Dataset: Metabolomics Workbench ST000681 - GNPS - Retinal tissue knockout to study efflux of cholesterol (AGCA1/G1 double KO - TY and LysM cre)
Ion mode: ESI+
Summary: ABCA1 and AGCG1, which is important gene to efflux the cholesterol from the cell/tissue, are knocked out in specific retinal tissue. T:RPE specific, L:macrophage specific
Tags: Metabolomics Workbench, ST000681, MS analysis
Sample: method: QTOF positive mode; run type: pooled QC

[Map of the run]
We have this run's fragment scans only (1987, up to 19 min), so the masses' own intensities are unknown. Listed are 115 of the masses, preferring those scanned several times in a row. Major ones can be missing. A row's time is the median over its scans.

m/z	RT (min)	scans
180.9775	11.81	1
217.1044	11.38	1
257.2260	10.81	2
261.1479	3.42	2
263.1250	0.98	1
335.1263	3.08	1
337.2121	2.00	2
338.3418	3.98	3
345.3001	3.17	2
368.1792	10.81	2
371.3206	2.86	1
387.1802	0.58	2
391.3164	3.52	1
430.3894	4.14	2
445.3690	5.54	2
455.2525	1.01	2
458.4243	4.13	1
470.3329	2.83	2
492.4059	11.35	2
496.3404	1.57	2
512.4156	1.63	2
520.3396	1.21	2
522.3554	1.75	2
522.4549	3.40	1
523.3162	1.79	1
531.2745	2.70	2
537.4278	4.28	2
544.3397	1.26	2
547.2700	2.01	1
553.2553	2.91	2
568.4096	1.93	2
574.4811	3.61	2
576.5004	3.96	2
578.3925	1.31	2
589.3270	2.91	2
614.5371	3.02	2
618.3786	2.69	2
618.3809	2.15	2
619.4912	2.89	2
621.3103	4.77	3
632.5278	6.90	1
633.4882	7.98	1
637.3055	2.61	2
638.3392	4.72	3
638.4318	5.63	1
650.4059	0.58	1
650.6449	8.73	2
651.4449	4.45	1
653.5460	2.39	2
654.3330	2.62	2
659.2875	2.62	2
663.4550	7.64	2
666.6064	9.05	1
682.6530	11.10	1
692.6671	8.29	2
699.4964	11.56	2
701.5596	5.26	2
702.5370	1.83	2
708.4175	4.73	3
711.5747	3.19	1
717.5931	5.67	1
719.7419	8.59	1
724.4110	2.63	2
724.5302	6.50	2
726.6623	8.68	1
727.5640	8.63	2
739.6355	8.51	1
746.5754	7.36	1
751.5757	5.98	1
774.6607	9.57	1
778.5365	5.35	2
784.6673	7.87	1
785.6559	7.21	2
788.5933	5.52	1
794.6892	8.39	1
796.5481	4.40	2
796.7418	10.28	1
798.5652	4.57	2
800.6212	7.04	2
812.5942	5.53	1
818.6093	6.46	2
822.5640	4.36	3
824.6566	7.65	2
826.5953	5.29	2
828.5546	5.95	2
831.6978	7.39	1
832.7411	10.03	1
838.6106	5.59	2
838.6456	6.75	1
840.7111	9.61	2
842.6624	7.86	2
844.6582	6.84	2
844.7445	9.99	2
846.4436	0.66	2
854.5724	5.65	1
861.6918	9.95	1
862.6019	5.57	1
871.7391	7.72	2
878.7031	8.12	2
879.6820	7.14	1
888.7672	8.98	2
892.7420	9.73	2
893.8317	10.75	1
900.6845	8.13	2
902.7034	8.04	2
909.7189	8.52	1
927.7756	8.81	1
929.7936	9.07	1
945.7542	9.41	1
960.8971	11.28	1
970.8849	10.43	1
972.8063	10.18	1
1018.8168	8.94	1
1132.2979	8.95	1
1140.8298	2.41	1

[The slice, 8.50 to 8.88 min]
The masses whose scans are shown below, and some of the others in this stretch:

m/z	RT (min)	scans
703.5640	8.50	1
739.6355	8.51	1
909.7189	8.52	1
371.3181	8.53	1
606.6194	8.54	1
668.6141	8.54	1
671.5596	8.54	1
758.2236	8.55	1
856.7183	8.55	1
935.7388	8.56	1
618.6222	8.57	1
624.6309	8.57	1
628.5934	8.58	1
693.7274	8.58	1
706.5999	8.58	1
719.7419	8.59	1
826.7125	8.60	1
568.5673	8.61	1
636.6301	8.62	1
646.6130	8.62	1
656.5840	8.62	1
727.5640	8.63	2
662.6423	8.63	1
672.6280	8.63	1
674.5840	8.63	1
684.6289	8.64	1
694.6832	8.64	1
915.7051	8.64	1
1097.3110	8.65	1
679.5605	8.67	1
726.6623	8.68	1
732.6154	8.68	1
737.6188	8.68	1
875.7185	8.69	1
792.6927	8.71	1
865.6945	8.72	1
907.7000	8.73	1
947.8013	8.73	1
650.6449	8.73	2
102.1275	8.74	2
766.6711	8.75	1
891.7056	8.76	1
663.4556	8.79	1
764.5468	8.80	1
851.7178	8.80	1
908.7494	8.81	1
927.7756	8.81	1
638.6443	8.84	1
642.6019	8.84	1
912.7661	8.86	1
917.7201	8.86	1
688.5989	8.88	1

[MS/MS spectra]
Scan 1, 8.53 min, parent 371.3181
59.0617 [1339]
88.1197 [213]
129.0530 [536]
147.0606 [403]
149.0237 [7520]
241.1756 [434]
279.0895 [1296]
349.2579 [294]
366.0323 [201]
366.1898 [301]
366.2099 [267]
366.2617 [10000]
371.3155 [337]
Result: Best ion formula, uncertain: C22H43O4+. Much of the strong signal is not assigned to this ion.

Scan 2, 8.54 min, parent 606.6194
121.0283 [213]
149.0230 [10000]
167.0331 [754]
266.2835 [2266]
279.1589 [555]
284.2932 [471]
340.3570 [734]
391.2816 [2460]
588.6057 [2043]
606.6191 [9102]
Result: Ion formula C40H80NO2+; adduct and structure open. A better scan would help confirm this.

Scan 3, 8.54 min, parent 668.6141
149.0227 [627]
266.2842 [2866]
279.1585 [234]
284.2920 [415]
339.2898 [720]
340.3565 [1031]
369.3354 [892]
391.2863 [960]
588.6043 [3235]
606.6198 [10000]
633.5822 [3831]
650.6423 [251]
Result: Likely inorganic or metal-containing ion.

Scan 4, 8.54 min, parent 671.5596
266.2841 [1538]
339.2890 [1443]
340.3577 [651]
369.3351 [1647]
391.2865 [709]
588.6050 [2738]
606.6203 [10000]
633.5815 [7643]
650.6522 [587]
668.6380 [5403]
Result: Best ion formula, uncertain: C41H76NaO5+. This ion alone may not settle the call.

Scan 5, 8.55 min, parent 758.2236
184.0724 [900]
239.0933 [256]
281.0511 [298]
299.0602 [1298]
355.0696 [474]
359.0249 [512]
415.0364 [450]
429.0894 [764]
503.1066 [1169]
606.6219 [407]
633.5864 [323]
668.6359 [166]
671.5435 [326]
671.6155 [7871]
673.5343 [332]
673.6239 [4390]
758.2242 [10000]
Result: Likely siloxane background ion.

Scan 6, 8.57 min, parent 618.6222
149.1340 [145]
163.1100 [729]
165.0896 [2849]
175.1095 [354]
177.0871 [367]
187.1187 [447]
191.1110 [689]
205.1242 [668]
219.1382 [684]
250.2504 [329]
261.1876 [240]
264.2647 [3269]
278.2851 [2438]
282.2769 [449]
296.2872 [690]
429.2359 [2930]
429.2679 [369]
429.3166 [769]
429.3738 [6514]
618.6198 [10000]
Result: Best ion formula, uncertain: C41H80NO2+. A better scan would help confirm this.

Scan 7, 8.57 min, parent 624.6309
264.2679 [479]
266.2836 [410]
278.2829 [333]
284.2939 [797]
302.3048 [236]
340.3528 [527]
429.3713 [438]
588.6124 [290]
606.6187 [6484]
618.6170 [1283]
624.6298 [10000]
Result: Level 3: C40H81NO3 | [M+H]+ | Cer 40:0;O2 or isomer. Class: ceramide.
Peaks: 266.2836 C18H36N+; 284.2939 C18H38NO+; 302.3048 C18H40NO2+; 606.6187 C40H80NO2+ (H2O lost); 624.6298 precursor

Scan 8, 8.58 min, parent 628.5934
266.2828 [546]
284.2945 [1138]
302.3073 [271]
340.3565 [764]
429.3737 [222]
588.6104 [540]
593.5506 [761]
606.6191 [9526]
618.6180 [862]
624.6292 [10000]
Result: Likely inorganic or metal-containing ion.

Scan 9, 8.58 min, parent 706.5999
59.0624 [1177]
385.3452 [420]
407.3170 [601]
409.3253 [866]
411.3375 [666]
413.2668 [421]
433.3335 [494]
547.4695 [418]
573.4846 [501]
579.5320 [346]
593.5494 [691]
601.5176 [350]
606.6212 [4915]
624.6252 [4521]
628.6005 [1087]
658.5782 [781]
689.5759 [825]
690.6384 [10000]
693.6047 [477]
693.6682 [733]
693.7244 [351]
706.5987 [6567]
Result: Best ion formula, uncertain: C43H80NO6+.

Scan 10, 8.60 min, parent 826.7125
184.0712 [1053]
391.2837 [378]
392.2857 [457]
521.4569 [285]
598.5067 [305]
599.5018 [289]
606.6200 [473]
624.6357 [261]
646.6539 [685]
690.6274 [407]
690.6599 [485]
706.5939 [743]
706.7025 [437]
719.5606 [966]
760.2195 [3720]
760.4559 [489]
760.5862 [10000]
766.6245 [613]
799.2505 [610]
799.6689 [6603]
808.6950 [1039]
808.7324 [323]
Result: Best ion formula, uncertain: C49H97NO6P+. This ion alone may not settle the call. Much of the strong signal is not assigned to this ion.

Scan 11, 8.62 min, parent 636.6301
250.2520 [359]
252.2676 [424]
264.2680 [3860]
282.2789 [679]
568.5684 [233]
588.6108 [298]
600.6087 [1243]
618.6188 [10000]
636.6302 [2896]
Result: Lipid: Cer 18:1;O2/23:0 (C41H81NO3, [M+H]+).
Peaks: 252.2676 C17H34N+; 264.2680 C18H34N+; 282.2789 C18H36NO+; 600.6087 C41H78NO+ (2 H2O lost); 618.6188 C41H80NO2+ (H2O lost); 636.6302 precursor

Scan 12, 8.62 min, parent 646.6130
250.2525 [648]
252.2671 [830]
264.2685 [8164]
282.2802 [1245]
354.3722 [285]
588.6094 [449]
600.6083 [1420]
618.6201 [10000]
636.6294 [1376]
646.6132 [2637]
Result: Comes out with scan 7, and the two masses fit one molecule, C40H81NO3, as [M+H]+ there and [M+Na]+ here. So this ion is probably C40H81NNaO3+.

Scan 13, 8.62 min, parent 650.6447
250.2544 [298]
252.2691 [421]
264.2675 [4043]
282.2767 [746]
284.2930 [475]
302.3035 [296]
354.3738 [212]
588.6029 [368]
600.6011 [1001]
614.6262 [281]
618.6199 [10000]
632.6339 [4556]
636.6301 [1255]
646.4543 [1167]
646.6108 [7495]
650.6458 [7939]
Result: Level 3: Cer 18:1;O2/24:0 | C42H83NO3 | [M+H]+.
Peaks: 252.2691 C17H34N+; 264.2675 C18H34N+; 282.2767 C18H36NO+; 284.2930 C18H38NO+; 618.6199 C41H80NO2+ (CH4O lost); 632.6339 C42H82NO2+ (H2O lost); 636.6301 C41H82NO3+ (CH2 lost); 650.6458 precursor

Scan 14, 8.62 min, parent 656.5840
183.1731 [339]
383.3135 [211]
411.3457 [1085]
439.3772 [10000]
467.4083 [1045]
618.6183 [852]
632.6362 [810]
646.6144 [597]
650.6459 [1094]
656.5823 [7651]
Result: Lipid: TG 36:0 (C39H74O6, [M+NH4]+).
Peaks: 411.3457 C25H47O4+; 439.3772 C27H51O4+; 467.4083 C29H55O4+ (C10H23NO2 lost); 656.5823 precursor

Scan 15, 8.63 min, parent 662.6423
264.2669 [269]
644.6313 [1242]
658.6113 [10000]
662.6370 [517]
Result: Best ion formula, uncertain: C43H84NO3+. A better scan would help confirm this. Much of the strong signal is not assigned to this ion.

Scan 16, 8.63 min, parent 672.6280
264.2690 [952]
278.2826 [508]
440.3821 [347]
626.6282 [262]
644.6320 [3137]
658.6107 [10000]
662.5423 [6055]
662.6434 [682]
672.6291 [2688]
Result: [M+Na]+ of Cer 42:1;O2, C42H83NO3. This ion alone may not settle the call.
Peaks: 264.2690 C18H34N+; 644.6320 C41H83NNaO2+ (CO lost); 658.6107 C41H81NNaO3+ (CH2 lost); 672.6291 precursor

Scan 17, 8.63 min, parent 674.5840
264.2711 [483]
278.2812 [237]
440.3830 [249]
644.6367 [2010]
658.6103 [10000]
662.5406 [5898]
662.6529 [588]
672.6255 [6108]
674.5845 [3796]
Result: Comes out with scan 11, and the two masses fit one molecule, C41H81NO3, as [M+H]+ there and [M+K]+ here. So this ion is probably C41H81KNO3+.

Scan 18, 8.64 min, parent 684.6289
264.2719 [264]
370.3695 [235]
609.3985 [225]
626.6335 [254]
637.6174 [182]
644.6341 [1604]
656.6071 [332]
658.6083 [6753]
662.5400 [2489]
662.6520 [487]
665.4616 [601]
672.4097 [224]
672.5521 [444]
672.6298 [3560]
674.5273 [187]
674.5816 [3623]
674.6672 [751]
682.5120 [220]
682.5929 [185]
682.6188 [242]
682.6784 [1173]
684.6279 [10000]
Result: Likely inorganic or metal-containing ion.

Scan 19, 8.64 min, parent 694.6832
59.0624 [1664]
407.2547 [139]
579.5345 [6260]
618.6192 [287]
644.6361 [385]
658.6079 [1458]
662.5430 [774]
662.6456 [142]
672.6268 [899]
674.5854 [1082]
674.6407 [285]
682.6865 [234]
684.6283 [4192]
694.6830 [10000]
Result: Likely inorganic or metal-containing ion. A better scan would help confirm this.

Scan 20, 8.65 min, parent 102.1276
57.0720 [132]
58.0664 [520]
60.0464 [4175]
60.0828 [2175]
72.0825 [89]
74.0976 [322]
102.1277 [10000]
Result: Best ion formula, uncertain: C6H16N+.

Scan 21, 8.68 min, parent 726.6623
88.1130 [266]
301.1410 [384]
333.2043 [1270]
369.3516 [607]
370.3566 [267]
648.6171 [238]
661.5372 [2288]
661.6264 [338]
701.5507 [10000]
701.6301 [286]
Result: Best ion formula, uncertain: C44H88NO6+. Much of the strong signal is not assigned to this ion.

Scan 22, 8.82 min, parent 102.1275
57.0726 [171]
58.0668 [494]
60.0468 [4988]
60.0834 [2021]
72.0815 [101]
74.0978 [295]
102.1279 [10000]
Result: Best ion formula, uncertain: C6H16N+.

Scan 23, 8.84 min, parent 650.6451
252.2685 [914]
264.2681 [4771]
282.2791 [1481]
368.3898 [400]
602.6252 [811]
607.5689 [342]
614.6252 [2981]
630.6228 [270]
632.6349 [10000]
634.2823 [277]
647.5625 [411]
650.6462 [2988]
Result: Cer 18:1;O2/24:0, C42H83NO3, [M+H]+; ceramide by its class-specific fragments.
Peaks: 252.2685 C17H34N+; 264.2681 C18H34N+; 282.2791 C18H36NO+; 368.3898 C24H50NO+; 602.6252 C41H80NO+ (CH4O2 lost); 614.6252 C42H80NO+ (2 H2O lost); 632.6349 C42H82NO2+ (H2O lost); 650.6462 precursor

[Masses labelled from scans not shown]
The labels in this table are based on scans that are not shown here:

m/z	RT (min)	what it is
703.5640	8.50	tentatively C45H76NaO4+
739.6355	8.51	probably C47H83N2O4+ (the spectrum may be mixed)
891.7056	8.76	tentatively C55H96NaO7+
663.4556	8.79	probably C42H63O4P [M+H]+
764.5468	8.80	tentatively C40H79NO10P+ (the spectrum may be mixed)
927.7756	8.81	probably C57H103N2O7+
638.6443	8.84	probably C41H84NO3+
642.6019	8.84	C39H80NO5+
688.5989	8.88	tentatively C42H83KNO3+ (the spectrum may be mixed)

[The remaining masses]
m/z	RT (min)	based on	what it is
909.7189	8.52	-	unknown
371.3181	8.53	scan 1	tentatively C22H43O4+ (the spectrum may be mixed)
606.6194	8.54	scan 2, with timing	probably [M+H-H2O]+ of the molecule that gives 624.6309 (tentatively Cer 40:0;O2 or an isomer)
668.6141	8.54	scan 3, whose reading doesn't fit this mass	unknown
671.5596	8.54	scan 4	tentatively C41H76NaO5+
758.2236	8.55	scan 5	probably a siloxane background ion
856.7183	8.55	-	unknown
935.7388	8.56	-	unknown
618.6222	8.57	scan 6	tentatively C41H80NO2+
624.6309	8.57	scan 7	tentatively Cer 40:0;O2 or an isomer, C40H81NO3 [M+H]+
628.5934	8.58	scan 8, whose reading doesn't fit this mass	unknown
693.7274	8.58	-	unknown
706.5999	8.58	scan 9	tentatively C43H80NO6+
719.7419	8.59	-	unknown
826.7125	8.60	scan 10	tentatively C49H97NO6P+ (the spectrum may be mixed)
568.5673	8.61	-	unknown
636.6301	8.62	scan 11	Cer 18:1;O2/23:0, C41H81NO3 [M+H]+
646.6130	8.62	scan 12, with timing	probably [M+Na]+ of the molecule that gives 624.6309 (tentatively Cer 40:0;O2 or an isomer)
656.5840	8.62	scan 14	TG 36:0, C39H74O6 [M+NH4]+
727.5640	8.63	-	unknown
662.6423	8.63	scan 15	tentatively C43H84NO3+ (the spectrum may be mixed)
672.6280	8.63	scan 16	likely Cer 42:1;O2, C42H83NO3 [M+Na]+
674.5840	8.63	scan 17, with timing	probably [M+K]+ of the molecule that gives 636.6301 (Cer 18:1;O2/23:0)
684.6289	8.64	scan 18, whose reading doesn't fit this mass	unknown
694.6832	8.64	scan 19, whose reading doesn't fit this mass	unknown
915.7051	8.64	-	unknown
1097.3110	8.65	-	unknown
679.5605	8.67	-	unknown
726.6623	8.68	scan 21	tentatively C44H88NO6+ (the spectrum may be mixed)
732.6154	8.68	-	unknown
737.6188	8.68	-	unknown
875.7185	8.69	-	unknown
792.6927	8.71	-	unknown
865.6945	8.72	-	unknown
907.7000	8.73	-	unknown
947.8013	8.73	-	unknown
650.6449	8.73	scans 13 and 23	Cer 18:1;O2/24:0, C42H83NO3 [M+H]+
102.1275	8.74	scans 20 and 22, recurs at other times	tentatively C6H16N+ (perhaps background, or a peak's tail)
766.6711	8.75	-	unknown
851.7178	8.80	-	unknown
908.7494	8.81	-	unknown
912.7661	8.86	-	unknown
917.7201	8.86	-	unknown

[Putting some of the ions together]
- At 8.57 min, 3 masses probably come from one molecule, tentatively Cer 40:0;O2 or an isomer (C40H81NO3): 624.6309 [M+H]+, 646.6130 [M+Na]+ and 606.6194 [M+H-H2O]+.
- At 8.62 min, 2 masses probably come from one molecule, Cer 18:1;O2/23:0 (C41H81NO3): 636.6301 [M+H]+ and 674.5840 [M+K]+.